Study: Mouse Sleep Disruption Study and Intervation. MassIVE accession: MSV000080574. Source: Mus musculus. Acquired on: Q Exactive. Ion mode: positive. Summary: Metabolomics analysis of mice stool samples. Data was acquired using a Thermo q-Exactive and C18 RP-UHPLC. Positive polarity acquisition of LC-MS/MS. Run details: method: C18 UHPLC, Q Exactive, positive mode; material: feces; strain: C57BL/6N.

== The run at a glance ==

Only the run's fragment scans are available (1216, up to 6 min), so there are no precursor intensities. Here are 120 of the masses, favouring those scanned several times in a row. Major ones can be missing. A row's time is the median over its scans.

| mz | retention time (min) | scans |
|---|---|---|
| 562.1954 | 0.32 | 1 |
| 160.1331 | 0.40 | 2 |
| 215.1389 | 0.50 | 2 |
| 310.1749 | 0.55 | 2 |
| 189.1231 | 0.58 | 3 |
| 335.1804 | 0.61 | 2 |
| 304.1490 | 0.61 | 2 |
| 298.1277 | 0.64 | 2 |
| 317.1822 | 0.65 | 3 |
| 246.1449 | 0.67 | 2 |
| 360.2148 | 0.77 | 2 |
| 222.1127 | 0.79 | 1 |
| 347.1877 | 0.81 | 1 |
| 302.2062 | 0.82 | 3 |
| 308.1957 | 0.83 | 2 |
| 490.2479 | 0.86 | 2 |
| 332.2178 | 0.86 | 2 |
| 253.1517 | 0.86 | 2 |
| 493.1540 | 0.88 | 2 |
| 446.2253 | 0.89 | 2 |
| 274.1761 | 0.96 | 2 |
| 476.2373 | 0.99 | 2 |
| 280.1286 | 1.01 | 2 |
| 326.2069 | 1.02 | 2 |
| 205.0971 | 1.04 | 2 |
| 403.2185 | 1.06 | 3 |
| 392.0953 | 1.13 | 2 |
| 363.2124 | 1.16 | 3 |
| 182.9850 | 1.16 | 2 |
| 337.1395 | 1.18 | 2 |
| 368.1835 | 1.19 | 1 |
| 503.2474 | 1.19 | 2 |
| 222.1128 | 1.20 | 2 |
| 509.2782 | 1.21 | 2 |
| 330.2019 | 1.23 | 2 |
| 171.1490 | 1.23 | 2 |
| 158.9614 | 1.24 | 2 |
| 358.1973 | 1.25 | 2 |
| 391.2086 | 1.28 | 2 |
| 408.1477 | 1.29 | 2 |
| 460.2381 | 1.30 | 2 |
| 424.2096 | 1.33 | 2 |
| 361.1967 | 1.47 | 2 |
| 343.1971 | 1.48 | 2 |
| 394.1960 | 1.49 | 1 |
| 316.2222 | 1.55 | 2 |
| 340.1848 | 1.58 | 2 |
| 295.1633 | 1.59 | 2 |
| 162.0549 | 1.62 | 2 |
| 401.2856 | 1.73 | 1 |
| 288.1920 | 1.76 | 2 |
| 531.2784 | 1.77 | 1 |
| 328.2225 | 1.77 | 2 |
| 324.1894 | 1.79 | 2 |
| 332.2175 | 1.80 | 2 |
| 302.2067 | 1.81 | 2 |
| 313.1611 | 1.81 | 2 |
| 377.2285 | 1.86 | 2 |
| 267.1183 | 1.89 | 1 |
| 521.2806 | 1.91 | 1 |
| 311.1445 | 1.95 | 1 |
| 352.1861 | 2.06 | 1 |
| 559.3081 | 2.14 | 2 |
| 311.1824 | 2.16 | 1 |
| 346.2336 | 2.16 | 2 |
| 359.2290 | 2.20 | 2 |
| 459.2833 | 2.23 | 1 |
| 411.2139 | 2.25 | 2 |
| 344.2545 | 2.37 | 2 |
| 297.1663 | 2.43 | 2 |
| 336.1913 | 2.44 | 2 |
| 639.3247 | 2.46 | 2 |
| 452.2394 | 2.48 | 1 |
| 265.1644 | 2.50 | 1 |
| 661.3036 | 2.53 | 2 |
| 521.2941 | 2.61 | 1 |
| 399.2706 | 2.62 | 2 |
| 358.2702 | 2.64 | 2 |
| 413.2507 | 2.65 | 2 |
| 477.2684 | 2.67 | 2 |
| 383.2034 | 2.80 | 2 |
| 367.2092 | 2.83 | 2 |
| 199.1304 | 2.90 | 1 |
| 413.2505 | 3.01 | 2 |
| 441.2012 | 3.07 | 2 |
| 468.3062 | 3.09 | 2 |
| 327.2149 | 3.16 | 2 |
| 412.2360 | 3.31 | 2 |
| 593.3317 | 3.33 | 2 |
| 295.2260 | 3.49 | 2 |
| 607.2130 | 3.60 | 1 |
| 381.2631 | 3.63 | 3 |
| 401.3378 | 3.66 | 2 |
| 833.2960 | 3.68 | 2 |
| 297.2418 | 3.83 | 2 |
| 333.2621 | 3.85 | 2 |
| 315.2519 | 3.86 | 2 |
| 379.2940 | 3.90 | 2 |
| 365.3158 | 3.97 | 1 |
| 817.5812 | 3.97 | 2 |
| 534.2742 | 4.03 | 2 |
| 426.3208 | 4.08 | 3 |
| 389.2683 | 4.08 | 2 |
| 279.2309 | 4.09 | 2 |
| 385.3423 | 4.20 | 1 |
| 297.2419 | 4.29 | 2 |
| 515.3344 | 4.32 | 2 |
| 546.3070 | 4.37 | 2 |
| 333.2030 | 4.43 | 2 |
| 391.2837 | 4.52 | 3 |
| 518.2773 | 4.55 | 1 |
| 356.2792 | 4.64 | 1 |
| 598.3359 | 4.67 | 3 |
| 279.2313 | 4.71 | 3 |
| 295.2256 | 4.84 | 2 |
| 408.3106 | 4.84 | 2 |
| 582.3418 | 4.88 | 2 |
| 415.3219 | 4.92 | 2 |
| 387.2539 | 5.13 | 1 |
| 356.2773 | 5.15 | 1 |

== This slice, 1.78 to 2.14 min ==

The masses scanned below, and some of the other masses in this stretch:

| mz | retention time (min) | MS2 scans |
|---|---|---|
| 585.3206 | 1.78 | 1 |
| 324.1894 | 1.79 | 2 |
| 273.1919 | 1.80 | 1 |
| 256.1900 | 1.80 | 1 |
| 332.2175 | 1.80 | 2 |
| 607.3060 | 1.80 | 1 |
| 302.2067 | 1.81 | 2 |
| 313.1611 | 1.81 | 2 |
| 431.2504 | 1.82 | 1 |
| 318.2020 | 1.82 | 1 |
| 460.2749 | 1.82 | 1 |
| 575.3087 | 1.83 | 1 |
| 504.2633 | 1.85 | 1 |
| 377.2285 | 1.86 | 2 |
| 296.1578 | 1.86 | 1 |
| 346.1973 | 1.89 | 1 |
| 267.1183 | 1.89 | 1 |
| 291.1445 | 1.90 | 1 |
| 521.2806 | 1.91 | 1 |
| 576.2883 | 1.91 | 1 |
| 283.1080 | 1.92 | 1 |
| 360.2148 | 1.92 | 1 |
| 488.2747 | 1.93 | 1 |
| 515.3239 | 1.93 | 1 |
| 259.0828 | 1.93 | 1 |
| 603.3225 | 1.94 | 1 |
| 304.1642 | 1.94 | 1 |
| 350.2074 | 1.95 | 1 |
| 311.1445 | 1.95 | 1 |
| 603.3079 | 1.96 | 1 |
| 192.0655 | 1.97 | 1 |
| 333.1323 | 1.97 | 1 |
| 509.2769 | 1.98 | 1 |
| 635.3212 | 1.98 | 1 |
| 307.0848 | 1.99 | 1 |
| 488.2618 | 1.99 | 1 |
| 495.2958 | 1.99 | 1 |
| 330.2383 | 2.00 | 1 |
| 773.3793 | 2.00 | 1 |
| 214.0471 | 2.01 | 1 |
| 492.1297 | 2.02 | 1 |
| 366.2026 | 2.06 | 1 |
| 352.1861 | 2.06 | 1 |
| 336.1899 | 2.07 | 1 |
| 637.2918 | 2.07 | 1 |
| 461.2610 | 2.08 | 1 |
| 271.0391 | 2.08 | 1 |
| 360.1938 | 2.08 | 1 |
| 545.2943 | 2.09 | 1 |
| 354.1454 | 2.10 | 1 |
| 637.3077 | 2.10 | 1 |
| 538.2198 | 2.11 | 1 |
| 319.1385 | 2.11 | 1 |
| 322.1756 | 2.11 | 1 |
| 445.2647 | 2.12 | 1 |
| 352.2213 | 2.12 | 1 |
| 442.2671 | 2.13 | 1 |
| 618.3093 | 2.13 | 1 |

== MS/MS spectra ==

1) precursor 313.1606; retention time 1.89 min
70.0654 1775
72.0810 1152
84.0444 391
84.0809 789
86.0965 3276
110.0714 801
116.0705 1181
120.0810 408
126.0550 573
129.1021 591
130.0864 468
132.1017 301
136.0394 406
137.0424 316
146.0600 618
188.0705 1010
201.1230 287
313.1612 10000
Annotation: Low-mass fragments fit 116.0705 C5H10NO2+, 86.0965 C5H12N+, 84.0809 C5H10N+, 84.0444 C4H6NO+, 72.0810 C4H10N+, 70.0654 C4H8N+. Commonly read as 86.0965 (leucine or isoleucine immonium), 84.0809 (lysine or pipecolate immonium), 70.0654 (proline immonium), though other structures fit. Ranked ion formulas (unconfirmed): C11H25N2O8+, score 0.18. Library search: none.

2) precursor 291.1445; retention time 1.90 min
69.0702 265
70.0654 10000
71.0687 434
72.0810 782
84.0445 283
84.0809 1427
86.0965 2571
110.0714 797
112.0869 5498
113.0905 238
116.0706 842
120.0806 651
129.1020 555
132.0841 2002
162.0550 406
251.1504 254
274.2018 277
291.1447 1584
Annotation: Tentative composition C14H19N4O3+. This spectrum alone may not be enough to confirm it. Estimated probability 0.67.
Peaks: m/z 70.0654 C4H8N+; m/z 72.0810 C4H10N+; m/z 84.0809 C5H10N+; m/z 86.0965 C5H12N+; m/z 110.0714 C5H8N3+ loss of C9H11NO3; m/z 112.0869 C5H10N3+ loss of C9H9NO3; m/z 116.0706 C5H10NO2+ loss of C9H9N3O; m/z 120.0806 C8H10N+ loss of C6H9N3O3; m/z 162.0550 C9H8NO2+ loss of C5H11N3O; m/z 291.1447 precursor
Structure candidates for C14H18N4O3 [M+H]+, most likely first: 0.13 N=C(N)NCC(O)CC(=O)NC(=O)C=Cc1ccccc1 (in silico); 0.87 not listed

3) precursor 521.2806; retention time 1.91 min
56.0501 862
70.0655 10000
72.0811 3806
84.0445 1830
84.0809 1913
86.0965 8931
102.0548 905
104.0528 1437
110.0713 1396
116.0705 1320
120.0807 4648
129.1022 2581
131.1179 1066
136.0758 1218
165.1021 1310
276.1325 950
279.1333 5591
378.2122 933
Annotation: Tentative composition C22H41N4O10+. This spectrum alone may not be enough to confirm it. Estimated probability 0.53.
Peaks: m/z 56.0501 C3H6N+; m/z 70.0655 C4H8N+; m/z 72.0811 C4H10N+; m/z 84.0445 C4H6NO+; m/z 84.0809 C5H10N+; m/z 86.0965 C5H12N+; m/z 102.0548 C4H8NO2+; m/z 110.0713 C5H8N3+; m/z 116.0705 C5H10NO2+; m/z 120.0807 C8H10N+; m/z 131.1179 C6H15N2O+; m/z 136.0758 C8H10NO+; m/z 165.1021 C9H13N2O+; m/z 276.1325 C14H18N3O3+; m/z 279.1333 C14H19N2O4+; m/z 378.2122 C17H32NO8+ loss of C5H9N3O2

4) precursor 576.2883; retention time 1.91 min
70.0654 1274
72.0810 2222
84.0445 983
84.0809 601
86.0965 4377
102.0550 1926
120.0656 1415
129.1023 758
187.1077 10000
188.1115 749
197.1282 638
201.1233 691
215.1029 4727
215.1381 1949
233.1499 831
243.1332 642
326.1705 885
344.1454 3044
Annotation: C24H42N5O11+; most likely C24H41N5O11 as [M+H]+. No structure assigned. Estimated probability 0.86.
Peaks: m/z 70.0654 C4H8N+; m/z 72.0810 C4H10N+; m/z 84.0445 C4H6NO+; m/z 84.0809 C5H10N+; m/z 86.0965 C5H12N+; m/z 102.0550 C4H8NO2+; m/z 120.0656 C4H10NO3+; m/z 187.1077 C8H15N2O3+; m/z 197.1282 C10H17N2O2+; m/z 201.1233 C9H17N2O3+; m/z 215.1029 C9H15N2O4+; m/z 215.1381 C10H19N2O3+; m/z 233.1499 C10H21N2O4+; m/z 243.1332 C11H19N2O4+; m/z 326.1705 C15H24N3O5+; m/z 344.1454 C14H22N3O7+
Structure candidates for C24H41N5O11 [M+H]+, most likely first: 0.11 CC(C)CC(NC(=O)C(CCC(=O)O)NC(=O)C(NC(=O)C(N)CC(=O)O)C(C)C)C(=O)NC(C(=O)O)C(C)O (in silico); 0.89 not listed

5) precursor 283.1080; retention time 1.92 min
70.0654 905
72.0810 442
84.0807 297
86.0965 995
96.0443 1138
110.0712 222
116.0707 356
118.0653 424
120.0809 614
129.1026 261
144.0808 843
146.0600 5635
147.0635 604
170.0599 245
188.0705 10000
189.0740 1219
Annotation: Composition C16H15N2O3+; not identified further. A better scan would help confirm this. Estimated probability 0.90.
Peaks: m/z 70.0654 C4H8N+; m/z 96.0443 C5H6NO+ loss of C11H9NO2; m/z 118.0653 C8H8N+ loss of C8H7NO3; m/z 120.0809 C8H10N+ loss of C8H5NO3; m/z 144.0808 C10H10N+ loss of C6H5NO3; m/z 146.0600 C9H8NO+ loss of C7H7NO2; m/z 188.0705 C11H10NO2+ loss of C5H5NO
Structure candidates for C16H15N2O3 [M]+, most likely first: 0.18 O=C(O)C(Cc1c[nH]c2ccccc12)[n+]1cccc(O)c1 (in silico); 0.82 not listed

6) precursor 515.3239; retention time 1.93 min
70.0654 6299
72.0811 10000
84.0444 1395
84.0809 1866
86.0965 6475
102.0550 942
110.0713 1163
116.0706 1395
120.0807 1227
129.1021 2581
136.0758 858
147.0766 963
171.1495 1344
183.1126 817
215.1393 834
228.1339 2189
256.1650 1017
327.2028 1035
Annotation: Low-mass fragments fit 120.0807 C8H10N+, 116.0706 C5H10NO2+, 102.0550 C4H8NO2+, 86.0965 C5H12N+, 84.0809 C5H10N+, 84.0444 C4H6NO+, 72.0811 C4H10N+, 70.0654 C4H8N+. Commonly read as 86.0965 (leucine or isoleucine immonium), 84.0809 (lysine or pipecolate immonium), 70.0654 (proline immonium), though other structures fit. No formula scored well. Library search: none.

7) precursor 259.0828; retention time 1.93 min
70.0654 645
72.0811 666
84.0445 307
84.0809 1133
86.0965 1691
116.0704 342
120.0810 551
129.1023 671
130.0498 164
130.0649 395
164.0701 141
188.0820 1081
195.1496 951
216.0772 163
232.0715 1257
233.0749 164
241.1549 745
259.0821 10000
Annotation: Tentative composition C12H11N4O3+. A better scan would help confirm this.

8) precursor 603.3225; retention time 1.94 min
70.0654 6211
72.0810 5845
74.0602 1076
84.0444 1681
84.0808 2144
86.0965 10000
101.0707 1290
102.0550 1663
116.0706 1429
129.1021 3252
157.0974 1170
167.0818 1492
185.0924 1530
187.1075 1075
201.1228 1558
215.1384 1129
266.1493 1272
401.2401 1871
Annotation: Low-mass fragments fit 116.0706 C5H10NO2+, 102.0550 C4H8NO2+, 101.0707 C4H9N2O+, 86.0965 C5H12N+, 84.0808 C5H10N+, 84.0444 C4H6NO+, 74.0602 C3H8NO+, 72.0810 C4H10N+, 70.0654 C4H8N+. Commonly read as 86.0965 (leucine or isoleucine immonium), 84.0808 (lysine or pipecolate immonium), 84.0444 (glutamate or glutamine fragment), though other structures fit. No formula scored well. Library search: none.

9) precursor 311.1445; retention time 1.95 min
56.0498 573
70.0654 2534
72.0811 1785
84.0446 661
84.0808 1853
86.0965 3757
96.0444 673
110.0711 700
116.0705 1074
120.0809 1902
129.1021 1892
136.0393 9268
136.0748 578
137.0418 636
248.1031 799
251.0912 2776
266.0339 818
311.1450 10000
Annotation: Tentative composition C12H19N6O4+. This spectrum alone may not be enough to confirm it. Estimated probability 0.55.
Peaks: m/z 56.0498 C3H6N+; m/z 70.0654 C4H8N+; m/z 72.0811 C4H10N+; m/z 84.0446 C4H6NO+; m/z 84.0808 C5H10N+; m/z 86.0965 C5H12N+; m/z 96.0444 C5H6NO+; m/z 110.0711 C5H8N3+; m/z 116.0705 C5H10NO2+ loss of C7H9N5O2; m/z 120.0809 C8H10N+ loss of C4H9N5O4; m/z 136.0393 C7H6NO2+ loss of C5H13N5O2; m/z 136.0748 C8H10NO+ loss of C4H9N5O3; m/z 251.0912 C11H13N3O4+•; m/z 311.1450 precursor

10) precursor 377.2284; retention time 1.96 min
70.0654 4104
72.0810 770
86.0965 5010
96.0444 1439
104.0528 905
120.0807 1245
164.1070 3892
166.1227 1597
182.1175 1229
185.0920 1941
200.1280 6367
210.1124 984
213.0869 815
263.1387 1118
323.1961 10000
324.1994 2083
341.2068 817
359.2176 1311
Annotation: C17H33N2O7+; most likely C17H32N2O7 as [M+H]+. No structure assigned. Estimated probability 0.89.
Peaks: m/z 70.0654 C4H8N+; m/z 72.0810 C4H10N+; m/z 86.0965 C5H12N+; m/z 96.0444 C5H6NO+; m/z 120.0807 C8H10N+; m/z 164.1070 C10H14NO+; m/z 166.1227 C10H16NO+; m/z 182.1175 C10H16NO2+ loss of C7H17NO5; m/z 185.0920 C8H13N2O3+ loss of C9H20O4; m/z 200.1280 C10H18NO3+ loss of C7H15NO4; m/z 263.1387 C14H19N2O3+; m/z 323.1961 C17H27N2O4+ loss of 3 H2O; m/z 341.2068 C17H29N2O5+ loss of 2 H2O; m/z 359.2176 C17H31N2O6+ loss of H2O

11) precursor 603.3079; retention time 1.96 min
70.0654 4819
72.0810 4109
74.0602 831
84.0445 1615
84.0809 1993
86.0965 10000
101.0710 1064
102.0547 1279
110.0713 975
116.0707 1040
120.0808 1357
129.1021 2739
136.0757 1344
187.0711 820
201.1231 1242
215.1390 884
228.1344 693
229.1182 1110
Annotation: Low-mass fragments fit 120.0808 C8H10N+, 116.0707 C5H10NO2+, 102.0547 C4H8NO2+, 101.0710 C4H9N2O+, 86.0965 C5H12N+, 84.0809 C5H10N+, 84.0445 C4H6NO+, 74.0602 C3H8NO+, 72.0810 C4H10N+, 70.0654 C4H8N+. Commonly read as 86.0965 (leucine or isoleucine immonium), 84.0809 (lysine or pipecolate immonium), 84.0445 (glutamate or glutamine fragment), though other structures fit. No formula scored well. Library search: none.

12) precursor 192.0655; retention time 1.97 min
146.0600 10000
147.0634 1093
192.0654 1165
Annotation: Tentatively 5-hydroxyindole-3-acetic acid, O=C(O)Cc1c[nH]c2ccc(O)cc12 (C10H9NO3, [M+H]+). Estimated probability 0.52.
Peaks: m/z 146.0600 C9H8NO+ loss of CH2O2; m/z 192.0654 precursor
Structure candidates for C10H9NO3 [M+H]+, most likely first: 0.52 5-hydroxyindole-3-acetic acid, O=C(O)Cc1c[nH]c2ccc(O)cc12; 0.04 (2-oxo-2,3-dihydro-1H-indol-3-yl)acetic acid, O=C(O)CC1C(O)=Nc2ccccc21; 0.44 not listed

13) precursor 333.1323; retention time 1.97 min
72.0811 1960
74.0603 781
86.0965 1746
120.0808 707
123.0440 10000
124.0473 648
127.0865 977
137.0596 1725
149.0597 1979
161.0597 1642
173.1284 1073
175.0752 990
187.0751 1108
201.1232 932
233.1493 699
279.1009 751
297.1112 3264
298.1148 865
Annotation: Precursor loses 2 H2O to 297.1112, C6H10O4 to 187.0751. Low-mass fragments fit 120.0808 C8H10N+, 86.0965 C5H12N+, 74.0603 C3H8NO+, 72.0811 C4H10N+. Commonly read as 86.0965 (leucine or isoleucine immonium), though other structures fit. Ranked ion formulas (unconfirmed): C10H27N2O6P2+, score 0.09. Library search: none.

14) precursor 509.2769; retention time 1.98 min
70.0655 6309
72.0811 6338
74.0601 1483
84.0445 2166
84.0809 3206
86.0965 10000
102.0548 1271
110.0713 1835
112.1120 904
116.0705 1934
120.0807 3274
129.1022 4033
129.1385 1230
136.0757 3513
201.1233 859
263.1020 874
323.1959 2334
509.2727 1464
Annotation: Low-mass fragments fit 129.1385 C7H17N2+, 120.0807 C8H10N+, 116.0705 C5H10NO2+, 112.1120 C7H14N+, 102.0548 C4H8NO2+, 86.0965 C5H12N+, 84.0809 C5H10N+, 84.0445 C4H6NO+, 74.0601 C3H8NO+, 72.0811 C4H10N+, 70.0655 C4H8N+. Commonly read as 120.0807 (phenylalanine immonium), 86.0965 (leucine or isoleucine immonium), 84.0809 (lysine or pipecolate immonium), though other structures fit. No formula scored well. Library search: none.

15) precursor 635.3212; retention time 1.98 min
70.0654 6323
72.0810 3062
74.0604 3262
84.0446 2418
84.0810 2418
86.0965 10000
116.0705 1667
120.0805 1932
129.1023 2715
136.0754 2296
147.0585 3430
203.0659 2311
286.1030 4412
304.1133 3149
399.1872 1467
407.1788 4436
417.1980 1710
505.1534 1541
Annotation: Low-mass fragments fit 120.0805 C8H10N+, 116.0705 C5H10NO2+, 86.0965 C5H12N+, 84.0810 C5H10N+, 84.0446 C4H6NO+, 74.0604 C3H8NO+, 72.0810 C4H10N+, 70.0654 C4H8N+. Commonly read as 120.0805 (phenylalanine immonium), 86.0965 (leucine or isoleucine immonium), 84.0810 (lysine or pipecolate immonium), though other structures fit. No formula scored well. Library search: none.

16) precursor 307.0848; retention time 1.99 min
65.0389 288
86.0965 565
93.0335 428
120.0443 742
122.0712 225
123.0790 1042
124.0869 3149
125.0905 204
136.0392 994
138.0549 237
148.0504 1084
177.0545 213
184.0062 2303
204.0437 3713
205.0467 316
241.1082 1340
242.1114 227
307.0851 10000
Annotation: Likely Cc1cc(C)nc(NS(=O)(=O)c2ccc(NC=O)cc2)n1 (C13H14N4O3S, [M+H]+). Estimated probability 0.73.
Peaks: m/z 65.0389 C5H5+; m/z 93.0335 C6H5O+; m/z 120.0443 C7H6NO+ (piece *c1ccc(NC=O)cc1); m/z 122.0712 C6H8N3+ (piece *Nc1nc(C)cc(C)n1); m/z 123.0790 C6H9N3+•; m/z 124.0869 C6H10N3+ (piece *Nc1nc(C)cc(C)n1); m/z 136.0392 C7H6NO2+ loss of C6H9N3OS; m/z 138.0549 C7H8NO2+ loss of C6H7N3OS; m/z 148.0504 C7H6N3O+ loss of C6H9NO2S; m/z 177.0545 C10H9O3+ loss of C3H6N4S; m/z 184.0062 C7H6NO3S+ (piece *S(=O)(=O)c1ccc(NC=O)cc1); m/z 204.0437 C6H10N3O3S+ loss of C7H5N; m/z 241.1082 C13H13N4O+ loss of H2O2S; m/z 307.0851 precursor
Structure candidates for C13H14N4O3S [M+H]+, most likely first: 0.73 Cc1cc(C)nc(NS(=O)(=O)c2ccc(NC=O)cc2)n1; 0.27 not listed

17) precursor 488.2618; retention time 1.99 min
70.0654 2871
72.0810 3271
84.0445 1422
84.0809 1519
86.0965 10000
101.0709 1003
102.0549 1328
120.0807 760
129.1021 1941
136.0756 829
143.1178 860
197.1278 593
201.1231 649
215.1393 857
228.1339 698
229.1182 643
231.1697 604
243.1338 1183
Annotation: Low-mass fragments fit 120.0807 C8H10N+, 102.0549 C4H8NO2+, 101.0709 C4H9N2O+, 86.0965 C5H12N+, 84.0809 C5H10N+, 84.0445 C4H6NO+, 72.0810 C4H10N+, 70.0654 C4H8N+. Commonly read as 86.0965 (leucine or isoleucine immonium), 84.0809 (lysine or pipecolate immonium), 70.0654 (proline immonium), though other structures fit. No formula scored well. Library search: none.

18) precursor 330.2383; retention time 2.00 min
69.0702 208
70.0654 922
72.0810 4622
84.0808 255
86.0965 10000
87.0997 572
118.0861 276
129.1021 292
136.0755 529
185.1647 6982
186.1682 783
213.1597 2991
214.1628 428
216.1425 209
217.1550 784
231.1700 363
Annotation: C16H32N3O4+; most likely C16H31N3O4 as [M+H]+. No structure assigned. Estimated probability 1.00.
Peaks: m/z 70.0654 C4H8N+; m/z 72.0810 C4H10N+; m/z 86.0965 C5H12N+; m/z 136.0755 C8H10NO+; m/z 185.1647 C10H21N2O+ loss of C6H11NO3; m/z 213.1597 C11H21N2O2+ loss of C5H11NO2; m/z 217.1550 C10H21N2O3+ loss of C6H11NO
Structure candidates for C16H31N3O4 [M+H]+, most likely first: 0.11 Leu-Val-Val, CC(C)CC(N)C(=O)NC(C(=O)NC(C(=O)O)C(C)C)C(C)C; 0.05 Ile-Val-Val, CCC(C)C(N)C(=O)NC(C(=O)NC(C(=O)O)C(C)C)C(C)C; 0.05 Val-Ile-Val, CCC(C)C(NC(=O)C(N)C(C)C)C(=O)NC(C(=O)O)C(C)C; 0.03 Val-Leu-Val, CC(C)CC(NC(=O)C(N)C(C)C)C(=O)NC(C(=O)O)C(C)C; 0.76 not listed

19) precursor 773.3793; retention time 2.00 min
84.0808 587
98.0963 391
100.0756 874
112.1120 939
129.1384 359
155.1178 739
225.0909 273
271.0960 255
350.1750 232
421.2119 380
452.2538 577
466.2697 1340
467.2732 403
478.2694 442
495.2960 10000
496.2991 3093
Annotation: Low-mass fragments fit 112.1120 C7H14N+, 84.0808 C5H10N+. No formula scored well. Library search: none.

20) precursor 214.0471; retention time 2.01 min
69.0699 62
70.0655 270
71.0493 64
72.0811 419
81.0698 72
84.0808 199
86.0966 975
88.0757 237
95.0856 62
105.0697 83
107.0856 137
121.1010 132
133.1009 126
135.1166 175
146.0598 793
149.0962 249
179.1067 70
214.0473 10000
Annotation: Comes out with scan 12, and the two masses fit one molecule, C10H9NO3, as [M+H]+ there and [M+Na]+ here. The ion is then C10H9NNaO3+.

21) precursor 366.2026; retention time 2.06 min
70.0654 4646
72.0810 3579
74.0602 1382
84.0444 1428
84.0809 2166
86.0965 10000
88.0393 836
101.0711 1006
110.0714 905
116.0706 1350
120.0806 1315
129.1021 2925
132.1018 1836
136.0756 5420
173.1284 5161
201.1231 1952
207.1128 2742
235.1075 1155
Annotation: Tentatively Ser-Ile-Phe, CCC(C)C(NC(=O)C(N)CO)C(=O)NC(Cc1ccccc1)C(=O)O or a related isomer (C18H27N3O5, [M+H]+). Estimated probability 0.51. Class: Polypeptides.
Peaks: m/z 70.0654 C4H8N+; m/z 72.0810 C4H10N+; m/z 74.0602 C3H8NO+; m/z 84.0444 C4H6NO+; m/z 84.0809 C5H10N+; m/z 86.0965 C5H12N+; m/z 88.0393 C3H6NO2+; m/z 101.0711 C4H9N2O+; m/z 110.0714 C5H8N3+; m/z 116.0706 C5H10NO2+; m/z 120.0806 C8H10N+; m/z 132.1018 C6H14NO2+; m/z 136.0756 C8H10NO+; m/z 173.1284 C8H17N2O2+ loss of C10H11NO3; m/z 201.1231 C9H17N2O3+ loss of C9H11NO2; m/z 207.1128 C11H15N2O2+ loss of C7H13NO3; m/z 235.1075 C12H15N2O3+ loss of C6H13NO2

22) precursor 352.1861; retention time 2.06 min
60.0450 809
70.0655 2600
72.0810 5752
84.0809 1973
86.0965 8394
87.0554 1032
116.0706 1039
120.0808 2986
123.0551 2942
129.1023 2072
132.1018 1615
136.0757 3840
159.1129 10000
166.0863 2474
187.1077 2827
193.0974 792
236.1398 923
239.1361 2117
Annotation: Tentatively Val-Ser-Phe, CC(C)C(N)C(=O)NC(CO)C(=O)NC(Cc1ccccc1)C(=O)O or a related isomer (C17H25N3O5, [M+H]+). Estimated probability 0.68. Class: Polypeptides.
Peaks: m/z 60.0450 C2H6NO+; m/z 70.0655 C4H8N+; m/z 72.0810 C4H10N+; m/z 84.0809 C5H10N+; m/z 86.0965 C5H12N+; m/z 87.0554 C3H7N2O+; m/z 116.0706 C5H10NO2+; m/z 120.0808 C8H10N+; m/z 123.0551 C6H7N2O+; m/z 132.1018 C6H14NO2+; m/z 136.0757 C8H10NO+; m/z 159.1129 C7H15N2O2+ loss of C10H11NO3; m/z 166.0863 C9H12NO2+ loss of C8H14N2O3; m/z 187.1077 C8H15N2O3+ loss of C9H11NO2; m/z 193.0974 C10H13N2O2+ loss of C7H13NO3; m/z 236.1398 C12H18N3O2+ loss of C5H8O3

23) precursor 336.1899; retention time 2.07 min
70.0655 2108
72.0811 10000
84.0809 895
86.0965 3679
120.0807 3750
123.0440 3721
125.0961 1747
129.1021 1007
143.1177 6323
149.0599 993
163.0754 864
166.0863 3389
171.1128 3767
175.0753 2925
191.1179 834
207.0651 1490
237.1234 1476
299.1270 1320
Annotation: Tentatively Ala-Val-Phe, CC(N)C(=O)NC(C(=O)NC(Cc1ccccc1)C(=O)O)C(C)C or a related isomer (C17H25N3O4, [M+H]+). Estimated probability 0.52.
Peaks: m/z 70.0655 C4H8N+; m/z 72.0811 C4H10N+; m/z 84.0809 C5H10N+; m/z 86.0965 C5H12N+; m/z 120.0807 C8H10N+; m/z 123.0440 C7H7O2+; m/z 125.0961 C8H13O+; m/z 143.1177 C7H15N2O+ loss of C10H11NO3; m/z 149.0599 C9H9O2+ loss of C8H17N3O2; m/z 163.0754 C10H11O2+ loss of C7H15N3O2; m/z 166.0863 C9H12NO2+ loss of C8H14N2O2; m/z 171.1128 C8H15N2O2+ loss of C9H11NO2; m/z 175.0753 C11H11O2+ loss of C6H15N3O2; m/z 191.1179 C11H15N2O+ loss of C6H11NO3; m/z 207.0651 C11H11O4+ loss of C6H15N3; m/z 237.1234 C12H17N2O3+ loss of C5H9NO
Structure candidates for C17H25N3O4 [M+H]+, most likely first: 0.25 Ala-Val-Phe, CC(N)C(=O)NC(C(=O)NC(Cc1ccccc1)C(=O)O)C(C)C; 0.07 Val-Ala-Phe, CC(NC(=O)C(N)C(C)C)C(=O)NC(Cc1ccccc1)C(=O)O; 0.68 not listed

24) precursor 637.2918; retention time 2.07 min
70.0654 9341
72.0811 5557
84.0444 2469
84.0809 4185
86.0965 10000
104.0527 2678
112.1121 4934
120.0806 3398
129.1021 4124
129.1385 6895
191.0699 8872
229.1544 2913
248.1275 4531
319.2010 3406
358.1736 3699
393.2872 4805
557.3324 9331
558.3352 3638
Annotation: Low-mass fragments fit 129.1385 C7H17N2+, 120.0806 C8H10N+, 112.1121 C7H14N+, 86.0965 C5H12N+, 84.0809 C5H10N+, 84.0444 C4H6NO+, 72.0811 C4H10N+, 70.0654 C4H8N+. Commonly read as 120.0806 (phenylalanine immonium), 86.0965 (leucine or isoleucine immonium), 84.0809 (lysine or pipecolate immonium), though other structures fit. No formula scored well. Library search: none.

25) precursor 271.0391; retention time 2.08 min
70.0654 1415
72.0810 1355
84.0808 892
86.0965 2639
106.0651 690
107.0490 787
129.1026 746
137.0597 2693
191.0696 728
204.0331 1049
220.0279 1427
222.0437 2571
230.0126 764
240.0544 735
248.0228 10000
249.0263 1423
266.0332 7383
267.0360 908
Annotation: Low-mass fragments fit 106.0651 C7H8N+, 70.0654 C4H8N+. No formula scored well. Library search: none.

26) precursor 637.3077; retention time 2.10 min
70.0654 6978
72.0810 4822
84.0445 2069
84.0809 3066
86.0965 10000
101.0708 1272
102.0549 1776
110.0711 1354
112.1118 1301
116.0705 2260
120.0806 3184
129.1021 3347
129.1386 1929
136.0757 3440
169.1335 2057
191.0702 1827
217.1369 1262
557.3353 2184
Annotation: Low-mass fragments fit 129.1386 C7H17N2+, 120.0806 C8H10N+, 116.0705 C5H10NO2+, 112.1118 C7H14N+, 102.0549 C4H8NO2+, 101.0708 C4H9N2O+, 86.0965 C5H12N+, 84.0809 C5H10N+, 84.0445 C4H6NO+, 72.0810 C4H10N+, 70.0654 C4H8N+. Commonly read as 120.0806 (phenylalanine immonium), 86.0965 (leucine or isoleucine immonium), 84.0809 (lysine or pipecolate immonium), though other structures fit. No formula scored well. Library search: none.

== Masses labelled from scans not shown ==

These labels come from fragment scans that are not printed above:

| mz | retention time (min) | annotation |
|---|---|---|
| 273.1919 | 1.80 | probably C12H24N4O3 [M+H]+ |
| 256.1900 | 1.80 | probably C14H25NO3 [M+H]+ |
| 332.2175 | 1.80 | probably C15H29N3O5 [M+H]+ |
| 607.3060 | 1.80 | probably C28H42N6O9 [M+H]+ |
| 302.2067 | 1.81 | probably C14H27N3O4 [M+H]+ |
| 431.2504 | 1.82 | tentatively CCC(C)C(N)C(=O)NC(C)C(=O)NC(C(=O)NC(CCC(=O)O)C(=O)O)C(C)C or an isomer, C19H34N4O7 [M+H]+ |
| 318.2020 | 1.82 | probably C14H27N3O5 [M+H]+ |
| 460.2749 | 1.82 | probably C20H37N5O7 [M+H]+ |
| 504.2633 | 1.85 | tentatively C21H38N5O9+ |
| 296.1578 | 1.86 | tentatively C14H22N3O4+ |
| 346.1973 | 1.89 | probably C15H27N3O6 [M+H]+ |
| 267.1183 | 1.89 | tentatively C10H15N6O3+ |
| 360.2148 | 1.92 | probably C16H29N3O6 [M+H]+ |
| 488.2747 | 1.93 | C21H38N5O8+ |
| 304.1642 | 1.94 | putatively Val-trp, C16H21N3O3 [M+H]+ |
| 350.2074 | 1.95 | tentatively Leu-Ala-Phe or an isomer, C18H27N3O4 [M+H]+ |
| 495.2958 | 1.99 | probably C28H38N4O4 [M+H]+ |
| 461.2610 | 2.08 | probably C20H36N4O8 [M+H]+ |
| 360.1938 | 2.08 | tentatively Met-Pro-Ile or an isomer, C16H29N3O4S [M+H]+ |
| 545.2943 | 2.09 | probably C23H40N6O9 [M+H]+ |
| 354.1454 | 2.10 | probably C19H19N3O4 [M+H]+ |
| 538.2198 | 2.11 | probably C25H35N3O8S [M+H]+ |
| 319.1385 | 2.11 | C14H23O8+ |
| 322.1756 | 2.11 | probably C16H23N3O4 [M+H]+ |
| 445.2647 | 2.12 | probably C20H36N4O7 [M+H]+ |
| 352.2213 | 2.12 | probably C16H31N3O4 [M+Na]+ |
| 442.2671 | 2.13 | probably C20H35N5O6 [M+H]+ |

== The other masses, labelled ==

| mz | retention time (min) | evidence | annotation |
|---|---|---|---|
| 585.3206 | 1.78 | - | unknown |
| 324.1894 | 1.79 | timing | probably [M+Na]+ of the molecule that gives 302.2067 (C14H27N3O4) |
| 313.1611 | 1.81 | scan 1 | unknown |
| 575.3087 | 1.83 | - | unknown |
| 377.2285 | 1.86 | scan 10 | probably C17H32N2O7 [M+H]+ |
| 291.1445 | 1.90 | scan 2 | tentatively C14H19N4O3+ |
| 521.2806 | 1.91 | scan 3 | tentatively C22H41N4O10+ |
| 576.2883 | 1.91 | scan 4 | probably C24H41N5O11 [M+H]+ |
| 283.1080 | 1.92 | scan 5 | probably C16H15N2O3+ |
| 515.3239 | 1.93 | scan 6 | unknown |
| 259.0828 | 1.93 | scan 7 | tentatively C12H11N4O3+ |
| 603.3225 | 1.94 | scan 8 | unknown |
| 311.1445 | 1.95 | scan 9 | tentatively C12H19N6O4+ |
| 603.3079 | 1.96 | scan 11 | unknown |
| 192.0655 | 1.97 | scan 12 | tentatively 5-hydroxyindole-3-acetic acid, C10H9NO3 [M+H]+ |
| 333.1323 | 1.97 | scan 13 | unknown |
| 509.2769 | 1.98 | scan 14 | unknown |
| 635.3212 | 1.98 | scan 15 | unknown |
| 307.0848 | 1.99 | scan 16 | likely Cc1cc(C)nc(NS(=O)(=O)c2ccc(NC=O)cc2)n1, C13H14N4O3S [M+H]+ |
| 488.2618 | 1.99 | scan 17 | unknown |
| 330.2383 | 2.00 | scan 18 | probably C16H31N3O4 [M+H]+ |
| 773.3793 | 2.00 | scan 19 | unknown |
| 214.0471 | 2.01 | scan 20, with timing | probably [M+Na]+ of the molecule that gives 192.0655 (tentatively 5-hydroxyindole-3-acetic acid) |
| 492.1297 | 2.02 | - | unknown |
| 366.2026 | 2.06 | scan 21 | tentatively Ser-Ile-Phe or an isomer, C18H27N3O5 [M+H]+ |
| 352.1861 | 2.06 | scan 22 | tentatively Val-Ser-Phe or an isomer, C17H25N3O5 [M+H]+ |
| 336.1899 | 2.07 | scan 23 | tentatively Ala-Val-Phe or an isomer, C17H25N3O4 [M+H]+ |
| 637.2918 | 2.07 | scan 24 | unknown |
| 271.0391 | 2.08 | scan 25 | unknown |
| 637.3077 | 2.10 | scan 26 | unknown |
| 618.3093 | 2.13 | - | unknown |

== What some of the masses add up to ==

- At 1.81 min, 2 masses probably come from one molecule, C14H27N3O4: 302.2067 [M+H]+ and 324.1894 [M+Na]+.
- At 1.97 min, 2 masses probably come from one molecule, tentatively 5-hydroxyindole-3-acetic acid (C10H9NO3): 192.0655 [M+H]+ and 214.0471 [M+Na]+.